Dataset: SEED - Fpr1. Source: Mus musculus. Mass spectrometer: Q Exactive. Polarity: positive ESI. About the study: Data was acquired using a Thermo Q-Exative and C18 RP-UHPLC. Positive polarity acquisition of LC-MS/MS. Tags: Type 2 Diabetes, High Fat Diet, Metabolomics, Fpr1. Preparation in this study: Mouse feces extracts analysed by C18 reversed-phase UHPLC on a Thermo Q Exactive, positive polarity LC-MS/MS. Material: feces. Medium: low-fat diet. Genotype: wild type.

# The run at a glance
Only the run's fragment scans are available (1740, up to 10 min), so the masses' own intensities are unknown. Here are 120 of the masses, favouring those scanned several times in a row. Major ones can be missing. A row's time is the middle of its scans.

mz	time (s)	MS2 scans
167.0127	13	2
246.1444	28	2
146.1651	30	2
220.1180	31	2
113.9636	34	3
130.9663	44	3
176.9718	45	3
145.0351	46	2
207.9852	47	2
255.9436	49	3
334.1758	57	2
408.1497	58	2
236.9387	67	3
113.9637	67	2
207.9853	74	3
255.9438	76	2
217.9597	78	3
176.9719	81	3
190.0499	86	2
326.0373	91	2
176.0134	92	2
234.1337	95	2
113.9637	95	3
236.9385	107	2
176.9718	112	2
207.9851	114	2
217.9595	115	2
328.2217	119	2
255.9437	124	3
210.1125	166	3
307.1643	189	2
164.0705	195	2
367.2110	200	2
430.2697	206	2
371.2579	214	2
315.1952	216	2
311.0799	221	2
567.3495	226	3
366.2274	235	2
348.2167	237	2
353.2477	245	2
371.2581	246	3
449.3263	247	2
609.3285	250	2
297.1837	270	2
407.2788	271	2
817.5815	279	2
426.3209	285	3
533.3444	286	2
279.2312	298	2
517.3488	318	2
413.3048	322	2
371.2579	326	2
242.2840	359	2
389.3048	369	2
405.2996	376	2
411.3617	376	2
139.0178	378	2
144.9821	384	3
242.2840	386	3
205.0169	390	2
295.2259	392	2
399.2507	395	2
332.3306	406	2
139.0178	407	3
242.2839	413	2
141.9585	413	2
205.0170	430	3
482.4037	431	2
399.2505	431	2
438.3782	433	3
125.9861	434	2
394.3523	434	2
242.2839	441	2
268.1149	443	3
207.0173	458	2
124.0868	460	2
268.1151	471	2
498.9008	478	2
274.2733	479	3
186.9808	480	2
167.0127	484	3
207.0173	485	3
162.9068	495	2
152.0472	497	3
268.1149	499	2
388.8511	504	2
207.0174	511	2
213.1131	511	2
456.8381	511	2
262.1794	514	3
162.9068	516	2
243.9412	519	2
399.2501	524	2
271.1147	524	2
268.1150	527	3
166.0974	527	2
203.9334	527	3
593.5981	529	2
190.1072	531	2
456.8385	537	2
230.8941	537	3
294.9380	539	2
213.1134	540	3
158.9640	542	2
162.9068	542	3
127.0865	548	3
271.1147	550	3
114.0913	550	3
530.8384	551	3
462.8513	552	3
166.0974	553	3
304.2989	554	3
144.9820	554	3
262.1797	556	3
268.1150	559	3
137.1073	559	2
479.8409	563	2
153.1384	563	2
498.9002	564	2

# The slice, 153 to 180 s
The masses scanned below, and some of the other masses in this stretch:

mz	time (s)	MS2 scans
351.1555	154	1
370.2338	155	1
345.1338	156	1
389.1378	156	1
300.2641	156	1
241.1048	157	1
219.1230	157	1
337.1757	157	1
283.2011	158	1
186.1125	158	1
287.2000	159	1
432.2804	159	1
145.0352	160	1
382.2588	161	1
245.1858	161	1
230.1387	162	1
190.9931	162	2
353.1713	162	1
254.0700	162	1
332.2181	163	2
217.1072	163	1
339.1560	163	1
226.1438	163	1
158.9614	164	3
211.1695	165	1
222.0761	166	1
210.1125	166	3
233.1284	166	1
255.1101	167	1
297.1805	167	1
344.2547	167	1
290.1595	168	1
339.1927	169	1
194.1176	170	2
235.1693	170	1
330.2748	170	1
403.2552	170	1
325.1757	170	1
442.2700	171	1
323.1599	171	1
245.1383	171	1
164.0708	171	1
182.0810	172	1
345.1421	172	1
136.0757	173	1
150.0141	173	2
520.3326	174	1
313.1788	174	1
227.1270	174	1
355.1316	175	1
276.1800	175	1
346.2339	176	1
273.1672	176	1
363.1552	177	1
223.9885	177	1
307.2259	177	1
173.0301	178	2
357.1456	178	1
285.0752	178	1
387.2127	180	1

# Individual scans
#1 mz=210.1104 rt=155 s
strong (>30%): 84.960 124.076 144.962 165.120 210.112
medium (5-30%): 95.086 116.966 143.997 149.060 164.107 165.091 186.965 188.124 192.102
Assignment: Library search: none. No formula scored well. Small ions: 95.086 C7H11+.

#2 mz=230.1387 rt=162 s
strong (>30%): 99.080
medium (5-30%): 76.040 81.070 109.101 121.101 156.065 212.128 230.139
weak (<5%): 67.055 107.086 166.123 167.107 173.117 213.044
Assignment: Composition C11H20NO4+; not identified further. Confidence 1.00.
Annotated peaks: 230.139: C11H20NO4+ (precursor); 212.128: C11H18NO3+; 173.117: C9H17O3+; 167.107: C10H15O2+; 166.123: C10H16NO+; 156.065: C7H10NO3+; 121.101: C9H13+; 109.101: C8H13+; 99.080: C6H11O+; 81.070: C6H9+; 76.040: C2H6NO2+; 67.055: C5H7+

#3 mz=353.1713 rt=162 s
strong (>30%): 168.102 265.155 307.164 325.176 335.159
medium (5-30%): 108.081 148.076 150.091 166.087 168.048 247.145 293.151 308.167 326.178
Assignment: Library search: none. Ranked ion formulas (unconfirmed): C17H25N2O6+, score 0.80. The first would be C17H24N2O6 as [M+H]+. If C17H25N2O6+: fragments: 335.159 C17H23N2O5+, 325.176 C16H25N2O5+, 307.164 C16H23N2O4+, 293.151 C15H21N2O4+, 265.155 C14H21N2O3+, 247.145 C14H19N2O2+, 168.102 C9H14NO2+, 166.087 C9H12NO2+, 150.091 C9H12NO+, 148.076 C9H10NO+, 108.081 C7H10N+. Precursor loses CO to 325.176, C2H4O2 to 293.151, C8H13NO5 to 150.091.

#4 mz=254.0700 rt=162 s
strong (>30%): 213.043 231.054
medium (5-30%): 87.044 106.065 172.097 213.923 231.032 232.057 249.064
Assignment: Reads as metal adduct ion. Confidence 0.73.

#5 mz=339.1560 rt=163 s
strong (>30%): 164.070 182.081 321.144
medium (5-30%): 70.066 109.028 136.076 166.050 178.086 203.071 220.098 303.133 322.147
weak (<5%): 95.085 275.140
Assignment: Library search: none. Ranked ion formulas (unconfirmed): C16H23N2O6+, score 0.18. Small ions: 136.076 C8H10NO+, 109.028 C6H5O2+, 70.066 C4H8N+.

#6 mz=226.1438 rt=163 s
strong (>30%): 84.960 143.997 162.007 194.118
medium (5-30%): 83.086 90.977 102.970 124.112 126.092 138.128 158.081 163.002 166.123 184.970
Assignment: Tentative composition C12H20NO3+. Some main peaks are unassigned, so the spectrum may be mixed.

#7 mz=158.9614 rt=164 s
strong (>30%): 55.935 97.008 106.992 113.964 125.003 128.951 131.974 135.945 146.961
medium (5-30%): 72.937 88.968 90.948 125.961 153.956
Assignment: Reads as salt cluster ion. Confidence 0.80.

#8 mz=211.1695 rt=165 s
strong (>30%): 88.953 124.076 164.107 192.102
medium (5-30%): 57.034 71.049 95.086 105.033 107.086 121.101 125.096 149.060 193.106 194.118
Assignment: Tentative composition C13H23O2+. Some main peaks are unassigned, so the spectrum may be mixed.

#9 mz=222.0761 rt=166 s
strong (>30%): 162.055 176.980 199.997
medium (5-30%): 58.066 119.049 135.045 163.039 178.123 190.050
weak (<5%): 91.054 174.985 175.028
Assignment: Likely formula C11H11NO4 ([M+H]+, ion C11H12NO4+). Confidence 0.76.
Annotated peaks: 190.050: C10H8NO3+; 163.039: C9H7O3+; 162.055: C9H8NO2+; 135.045: C8H7O2+; 119.049: C8H7O+; 91.054: C7H7+; 58.066: C3H8N+

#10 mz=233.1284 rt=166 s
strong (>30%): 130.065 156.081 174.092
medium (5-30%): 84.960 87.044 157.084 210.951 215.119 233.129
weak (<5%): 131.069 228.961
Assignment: Composition C13H17N2O2+; not identified further. Confidence 0.95. Class: Indoles and derivatives.
Chance of each structure for C13H16N2O2 [M+H]+: N-acetyl-l-tryptophanol, CC(=O)NC(CO)Cc1c[nH]c2ccccc12: 15%; none of these: 85%
Annotated peaks: 233.129: C13H17N2O2+ (precursor); 215.119: C13H15N2O+; 174.092: C11H12NO+; 156.081: C11H10N+; 130.065: C9H8N+; 87.044: C4H7O2+

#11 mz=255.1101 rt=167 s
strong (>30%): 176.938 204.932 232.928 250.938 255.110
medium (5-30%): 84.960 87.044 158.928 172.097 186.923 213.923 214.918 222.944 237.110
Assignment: Composition C13H16N2NaO2+; not identified further. This ion alone may not settle the call. Some main peaks are unassigned, so the spectrum may be mixed.

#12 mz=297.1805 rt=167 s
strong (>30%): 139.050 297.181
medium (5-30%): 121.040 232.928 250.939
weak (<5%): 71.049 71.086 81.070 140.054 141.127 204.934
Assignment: Reads as inorganic or metal-containing ion. This scan alone may not settle the call. Confidence 0.78.

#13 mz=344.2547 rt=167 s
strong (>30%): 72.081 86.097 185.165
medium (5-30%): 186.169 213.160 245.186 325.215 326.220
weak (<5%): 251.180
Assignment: Likely formula C17H33N3O4 ([M+H]+, ion C17H34N3O4+). Confidence 0.99. Class: Polypeptides.
Chance of each structure for C17H33N3O4 [M+H]+: Val-Ile-Ile, CCC(C)C(NC(=O)C(NC(=O)C(N)C(C)C)C(C)CC)C(=O)O: 6%; Val-Ile-Leu, CCC(C)C(NC(=O)C(N)C(C)C)C(=O)NC(CC(C)C)C(=O)O: 4%; Val-Leu-Ile, CCC(C)C(NC(=O)C(CC(C)C)NC(=O)C(N)C(C)C)C(=O)O: 3%; none of these: 87%
Annotated peaks: 245.186: C12H25N2O3+; 213.160: C11H21N2O2+; 185.165: C10H21N2O+; 86.097: C5H12N+; 72.081: C4H10N+

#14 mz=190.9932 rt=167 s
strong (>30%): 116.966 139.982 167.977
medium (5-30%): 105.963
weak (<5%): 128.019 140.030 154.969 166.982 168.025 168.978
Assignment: Reads as inorganic or metal-containing ion. Confidence 0.80.

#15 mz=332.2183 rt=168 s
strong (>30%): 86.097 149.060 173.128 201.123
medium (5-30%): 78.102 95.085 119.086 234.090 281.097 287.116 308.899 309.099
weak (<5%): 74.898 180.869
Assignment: Likely formula C15H29N3O5 ([M+H]+, ion C15H30N3O5+). Confidence 0.71.
Chance of each structure for C15H29N3O5 [M+H]+: Ser-Leu-Leu, CC(C)CC(NC(=O)C(CC(C)C)NC(=O)C(N)CO)C(=O)O: 19%; Ser-Ile-Leu, CCC(C)C(NC(=O)C(N)CO)C(=O)NC(CC(C)C)C(=O)O: 13%; Ser-Ile-Ile, CCC(C)C(NC(=O)C(NC(=O)C(N)CO)C(C)CC)C(=O)O: 10%; Leu-Ser-Ile, CCC(C)C(NC(=O)C(CO)NC(=O)C(N)CC(C)C)C(=O)O: 6%; Thr-Val-Leu, CC(C)CC(NC(=O)C(NC(=O)C(N)C(C)O)C(C)C)C(=O)O: 5%; none of these: 47%
Annotated peaks: 201.123: C9H17N2O3+; 173.128: C8H17N2O2+; 149.060: C9H9O2+; 119.086: C9H11+; 95.085: C7H11+; 86.097: C5H12N+

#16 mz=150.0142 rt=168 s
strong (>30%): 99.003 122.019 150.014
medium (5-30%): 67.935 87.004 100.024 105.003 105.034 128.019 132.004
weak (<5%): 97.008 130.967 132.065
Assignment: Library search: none. No formula scored well. Precursor loses H2O to 132.004, CO to 122.019.

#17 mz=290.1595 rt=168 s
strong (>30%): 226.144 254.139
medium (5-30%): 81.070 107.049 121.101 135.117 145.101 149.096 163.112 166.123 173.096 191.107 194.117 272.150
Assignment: Tentative composition C13H24NO6+. This spectrum alone may not be enough to confirm it. Confidence 0.67.
Annotated peaks: 272.150: C13H22NO5+; 254.139: C13H20NO4+; 226.144: C12H20NO3+; 194.117: C11H16NO2+; 191.107: C12H15O2+; 173.096: C12H13O+; 166.123: C10H16NO+; 163.112: C11H15O+; 149.096: C10H13O+; 145.101: C11H13+; 135.117: C10H15+; 121.101: C9H13+; 107.049: C7H7O+; 81.070: C6H9+

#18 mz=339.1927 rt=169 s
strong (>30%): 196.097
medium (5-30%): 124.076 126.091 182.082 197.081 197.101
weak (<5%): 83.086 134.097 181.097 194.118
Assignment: Composition C20H28NaO3+; not identified further. This ion alone may not settle the call. Some main peaks are unassigned, so the spectrum may be mixed.

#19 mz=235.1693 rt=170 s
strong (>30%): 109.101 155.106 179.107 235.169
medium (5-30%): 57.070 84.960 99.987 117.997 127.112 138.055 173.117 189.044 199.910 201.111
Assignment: Likely formula C15H22O2 ([M+H]+, ion C15H23O2+). Confidence 0.76.
Chance of each structure for C15H22O2 [M+H]+: 3,5-Ditert-butyl-4-hydroxybenzaldehyde, CC(C)(C)c1cc(C=O)cc(C(C)(C)C)c1O: 9%; 3,4,5-trimethyl-2-(4-methylphenoxy)oxane, Cc1ccc(OC2OCC(C)C(C)C2C)cc1: 3%; none of these: 88%
Annotated peaks: 235.169: C15H23O2+ (precursor); 179.107: C11H15O2+; 155.106: C9H15O2+; 127.112: C8H15O+; 109.101: C8H13+; 57.070: C4H9+

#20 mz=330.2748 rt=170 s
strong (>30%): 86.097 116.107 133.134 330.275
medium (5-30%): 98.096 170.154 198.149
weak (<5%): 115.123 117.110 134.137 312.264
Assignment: Likely formula C17H35N3O3 ([M+H]+, ion C17H36N3O3+). Confidence 0.98. Class: Carboxylic acids and derivatives.
Annotated peaks: 330.275: C17H36N3O3+ (precursor); 312.264: C17H34N3O2+; 198.149: C11H20NO2+; 170.154: C10H20NO+; 133.134: C6H17N2O+; 116.107: C6H14NO+; 115.123: C6H15N2+; 98.096: C6H12N+; 86.097: C5H12N+

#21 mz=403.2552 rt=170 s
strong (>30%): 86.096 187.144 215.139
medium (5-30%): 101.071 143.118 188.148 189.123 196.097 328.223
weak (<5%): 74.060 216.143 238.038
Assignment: Tentative composition C18H35N4O6+. Confidence 0.59.
Annotated peaks: 328.223: C16H30N3O4+; 215.139: C10H19N2O3+; 196.097: C10H14NO3+; 189.123: C8H17N2O3+; 187.144: C9H19N2O2+; 143.118: C7H15N2O+; 101.071: C4H9N2O+; 86.096: C5H12N+; 74.060: C3H8NO+

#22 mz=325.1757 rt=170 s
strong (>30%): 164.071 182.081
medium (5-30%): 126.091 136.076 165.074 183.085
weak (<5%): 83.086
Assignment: Tentative composition C16H25N2O5+. This spectrum alone may not be enough to confirm it. Confidence 0.72.
Annotated peaks: 182.081: C9H12NO3+; 164.071: C9H10NO2+; 136.076: C8H10NO+; 126.091: C7H12NO+; 83.086: C6H11+

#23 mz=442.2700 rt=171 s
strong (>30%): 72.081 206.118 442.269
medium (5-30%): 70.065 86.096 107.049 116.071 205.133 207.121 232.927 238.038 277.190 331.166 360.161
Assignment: Likely formula C25H35N3O4 ([M+H]+, ion C25H36N3O4+). Confidence 0.80. Class: Phenols.
Chance of each structure for C25H35N3O4 [M+H]+: NCCCCN(CCCNC(=O)CCc1ccc(O)cc1)C(=O)CCc1ccc(O)cc1 (in silico): 9%; O=C(CCc1ccc(O)cc1)NCCCCNCCCNC(=O)CCc1ccc(O)cc1 (in silico): 5%; none of these: 86%
Annotated peaks: 442.269: C25H36N3O4+ (precursor); 331.166: C18H23N2O4+; 277.190: C16H25N2O2+; 206.118: C12H16NO2+; 205.133: C12H17N2O+; 116.071: C5H10NO2+; 107.049: C7H7O+; 86.096: C5H12N+; 72.081: C4H10N+; 70.065: C4H8N+

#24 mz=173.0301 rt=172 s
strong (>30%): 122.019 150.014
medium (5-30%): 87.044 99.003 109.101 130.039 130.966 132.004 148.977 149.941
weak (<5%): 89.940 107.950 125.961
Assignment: Reads as inorganic or metal-containing ion. This scan alone may not settle the call. Confidence 0.78.

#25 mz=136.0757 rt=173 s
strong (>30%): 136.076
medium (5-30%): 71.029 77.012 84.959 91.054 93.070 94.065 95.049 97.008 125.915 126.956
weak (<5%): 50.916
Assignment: Composition C8H10NO+; not identified further.

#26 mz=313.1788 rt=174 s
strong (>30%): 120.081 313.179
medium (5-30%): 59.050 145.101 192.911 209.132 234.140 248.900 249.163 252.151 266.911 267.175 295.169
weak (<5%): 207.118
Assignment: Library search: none. No formula scored well. Precursor loses H2O to 295.169, CH2O2 to 267.175, CH2O2 + H2O to 249.163. Small ions: 145.101 C11H13+, 120.081 C8H10N+, 59.050 C3H7O+.

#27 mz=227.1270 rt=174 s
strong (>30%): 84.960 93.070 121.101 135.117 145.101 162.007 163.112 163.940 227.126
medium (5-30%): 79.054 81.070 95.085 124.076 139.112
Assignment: Tentative composition C12H19O4+. This scan alone may not settle the call. Confidence 0.80.
Chance of each structure for C12H18O4 [M+H]+: 12-hydroxyjasmonic acid, O=C(O)CC1CCC(=O)C1CC=CCCO: 11%; 5-[4-(5-oxooxolan-2-yl)butyl]oxolan-2-one, O=C1CCC(CCCCC2CCC(=O)O2)O1: 10%; none of these: 79%
Annotated peaks: 227.126: C12H19O4+ (precursor); 163.112: C11H15O+; 145.101: C11H13+; 139.112: C9H15O+; 135.117: C10H15+; 121.101: C9H13+; 95.085: C7H11+; 93.070: C7H9+; 81.070: C6H9+; 79.054: C6H7+

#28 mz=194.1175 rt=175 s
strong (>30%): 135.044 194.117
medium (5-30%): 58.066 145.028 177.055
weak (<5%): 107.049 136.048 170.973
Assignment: Tentatively (4-carboxyphenyl)methyl-trimethylazanium, C[N+](C)(C)Cc1ccc(C(=O)O)cc1 (C11H16NO2, [M]+). Confidence 0.56.
Chance of each structure for C11H16NO2 [M]+: (4-carboxyphenyl)methyl-trimethylazanium, C[N+](C)(C)Cc1ccc(C(=O)O)cc1: 56%; (3-carboxyphenyl)methyl-trimethylazanium, C[N+](C)(C)Cc1cccc(C(=O)O)c1: 6%; none of these: 38%
Annotated peaks: 194.117: C11H16NO2+ (precursor); 135.044: C8H7O2+; 107.049: C7H7O+; 58.066: C3H8N+

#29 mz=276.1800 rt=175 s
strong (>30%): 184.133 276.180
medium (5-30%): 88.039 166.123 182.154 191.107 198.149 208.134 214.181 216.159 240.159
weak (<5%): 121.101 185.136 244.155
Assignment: Likely formula C13H25NO5 ([M+H]+, ion C13H26NO5+). Confidence 0.94.
Annotated peaks: 276.180: C13H26NO5+ (precursor); 240.159: C13H22NO3+; 216.159: C11H22NO3+; 214.181: C12H24NO2+; 208.134: C12H18NO2+; 198.149: C11H20NO2+; 191.107: C12H15O2+; 184.133: C10H18NO2+; 182.154: C11H20NO+; 166.123: C10H16NO+; 121.101: C9H13+; 88.039: C3H6NO2+

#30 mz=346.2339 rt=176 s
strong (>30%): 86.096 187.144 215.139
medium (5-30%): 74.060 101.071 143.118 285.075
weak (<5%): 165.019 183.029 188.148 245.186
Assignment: Tentatively Thr-Ile-Leu, CCC(C)C(NC(=O)C(N)C(C)O)C(=O)NC(CC(C)C)C(=O)O or a related isomer (C16H31N3O5, [M+H]+). Confidence 0.51. Class: Polypeptides.
Chance of each structure for C16H31N3O5 [M+H]+: Thr-Ile-Leu, CCC(C)C(NC(=O)C(N)C(C)O)C(=O)NC(CC(C)C)C(=O)O: 9%; Thr-Ile-Ile, CCC(C)C(NC(=O)C(NC(=O)C(N)C(C)O)C(C)CC)C(=O)O: 5%; Thr-Leu-Leu, CC(C)CC(NC(=O)C(CC(C)C)NC(=O)C(N)C(C)O)C(=O)O: 5%; Thr-Leu-Ile, CCC(C)C(NC(=O)C(CC(C)C)NC(=O)C(N)C(C)O)C(=O)O: 4%; none of these: 77%
Annotated peaks: 215.139: C10H19N2O3+; 187.144: C9H19N2O2+; 183.029: C8H7O5+; 143.118: C7H15N2O+; 101.071: C4H9N2O+; 86.096: C5H12N+; 74.060: C3H8NO+

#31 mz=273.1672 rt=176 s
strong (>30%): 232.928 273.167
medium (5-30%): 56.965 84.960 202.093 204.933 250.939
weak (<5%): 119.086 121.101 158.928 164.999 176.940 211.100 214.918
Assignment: Reads as inorganic or metal-containing ion. Confidence 0.80.

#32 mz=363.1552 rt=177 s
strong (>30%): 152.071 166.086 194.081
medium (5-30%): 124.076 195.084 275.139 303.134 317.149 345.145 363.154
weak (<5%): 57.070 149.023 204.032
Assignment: Tentative composition C18H23N2O6+. Confidence 0.50.
Annotated peaks: 363.154: C18H23N2O6+ (precursor); 345.145: C18H21N2O5+; 317.149: C17H21N2O4+; 303.134: C16H19N2O4+; 275.139: C15H19N2O3+; 194.081: C10H12NO3+; 166.086: C9H12NO2+; 152.071: C8H10NO2+; 149.023: C8H5O3+; 124.076: C7H10NO+; 57.070: C4H9+

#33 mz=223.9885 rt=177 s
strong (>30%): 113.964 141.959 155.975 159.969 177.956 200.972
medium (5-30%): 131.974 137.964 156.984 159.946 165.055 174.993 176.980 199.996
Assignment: Reads as inorganic or metal-containing ion. Confidence 0.80.

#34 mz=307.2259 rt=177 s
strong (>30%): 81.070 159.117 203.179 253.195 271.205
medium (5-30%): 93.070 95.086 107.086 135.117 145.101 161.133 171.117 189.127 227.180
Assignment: Likely formula C19H30O3 ([M+H]+, ion C19H31O3+). Confidence 0.91.
Annotated peaks: 271.205: C19H27O+; 253.195: C19H25+; 227.180: C17H23+; 203.179: C15H23+; 189.127: C13H17O+; 161.133: C12H17+; 159.117: C12H15+; 145.101: C11H13+; 135.117: C10H15+; 107.086: C8H11+; 95.086: C7H11+; 93.070: C7H9+; 81.070: C6H9+

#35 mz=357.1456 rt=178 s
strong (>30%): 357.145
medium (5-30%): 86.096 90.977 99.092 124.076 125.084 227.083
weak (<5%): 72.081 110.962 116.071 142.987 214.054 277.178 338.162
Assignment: Tentative composition C20H17N6O+. This scan alone may not settle the call.

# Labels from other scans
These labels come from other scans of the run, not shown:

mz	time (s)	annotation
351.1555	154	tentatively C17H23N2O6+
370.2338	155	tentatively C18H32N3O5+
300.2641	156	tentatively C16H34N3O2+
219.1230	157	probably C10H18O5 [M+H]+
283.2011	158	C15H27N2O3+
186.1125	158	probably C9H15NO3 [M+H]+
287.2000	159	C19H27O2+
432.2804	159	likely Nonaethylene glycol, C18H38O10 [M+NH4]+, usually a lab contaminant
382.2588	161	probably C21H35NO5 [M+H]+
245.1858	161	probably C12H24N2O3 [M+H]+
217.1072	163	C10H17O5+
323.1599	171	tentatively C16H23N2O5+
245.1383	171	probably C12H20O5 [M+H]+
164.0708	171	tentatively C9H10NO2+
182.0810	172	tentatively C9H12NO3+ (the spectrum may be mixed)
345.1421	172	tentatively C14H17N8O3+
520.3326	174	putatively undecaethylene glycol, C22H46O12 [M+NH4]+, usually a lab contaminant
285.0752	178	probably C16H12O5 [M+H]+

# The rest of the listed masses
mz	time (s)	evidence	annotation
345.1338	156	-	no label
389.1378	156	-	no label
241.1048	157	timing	probably [M+Na]+ of the molecule that gives 219.1230 (C10H18O5)
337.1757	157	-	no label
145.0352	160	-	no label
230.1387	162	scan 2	C11H20NO4+
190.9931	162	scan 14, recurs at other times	probably an inorganic or metal-containing ion (perhaps background, or a peak's tail)
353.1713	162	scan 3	no label
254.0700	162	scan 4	probably a metal adduct ion
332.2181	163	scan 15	probably C15H29N3O5 [M+H]+
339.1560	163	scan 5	no label
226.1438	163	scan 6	tentatively C12H20NO3+ (the spectrum may be mixed)
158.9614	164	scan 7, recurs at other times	probably a salt cluster ion (perhaps background, or a peak's tail)
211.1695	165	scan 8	tentatively C13H23O2+ (the spectrum may be mixed)
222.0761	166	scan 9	probably C11H11NO4 [M+H]+
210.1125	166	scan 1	no label
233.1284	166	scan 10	C13H17N2O2+
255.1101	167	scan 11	probably C13H16N2NaO2+ (the spectrum may be mixed)
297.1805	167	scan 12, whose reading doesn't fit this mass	no label
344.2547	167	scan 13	probably C17H33N3O4 [M+H]+
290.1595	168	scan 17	tentatively C13H24NO6+
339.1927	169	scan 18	probably C20H28NaO3+ (the spectrum may be mixed)
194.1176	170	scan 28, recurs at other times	tentatively (4-carboxyphenyl)methyl-trimethylazanium, C11H16NO2 [M]+, usually a lab contaminant (perhaps background, or a peak's tail)
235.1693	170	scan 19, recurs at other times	probably C15H22O2 [M+H]+ (perhaps background, or a peak's tail)
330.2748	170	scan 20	probably C17H35N3O3 [M+H]+
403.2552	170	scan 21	tentatively C18H35N4O6+
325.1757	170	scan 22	tentatively C16H25N2O5+
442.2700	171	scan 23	probably C25H35N3O4 [M+H]+
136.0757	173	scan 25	probably C8H10NO+
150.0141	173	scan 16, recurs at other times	no label (perhaps background, or a peak's tail)
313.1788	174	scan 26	no label
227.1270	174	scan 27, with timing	probably [M+H-H2O]+ of the molecule that gives 245.1383 (C12H20O5)
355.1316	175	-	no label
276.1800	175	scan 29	probably C13H25NO5 [M+H]+
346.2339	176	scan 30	tentatively Thr-Ile-Leu or an isomer, C16H31N3O5 [M+H]+
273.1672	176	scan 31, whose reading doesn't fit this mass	no label
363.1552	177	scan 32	tentatively C18H23N2O6+
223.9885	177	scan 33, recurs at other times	probably an inorganic or metal-containing ion (perhaps background, or a peak's tail)
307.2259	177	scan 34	probably C19H30O3 [M+H]+
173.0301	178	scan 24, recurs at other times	probably an inorganic or metal-containing ion (perhaps background, or a peak's tail)
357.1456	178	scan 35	tentatively C20H17N6O+
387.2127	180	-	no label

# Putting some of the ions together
- At 157 s, 2 masses probably come from one molecule, C10H18O5: 219.1230 [M+H]+ and 241.1048 [M+Na]+.
- At 171 s, 2 masses probably come from one molecule, C12H20O5: 245.1383 [M+H]+ and 227.1270 [M+H-H2O]+.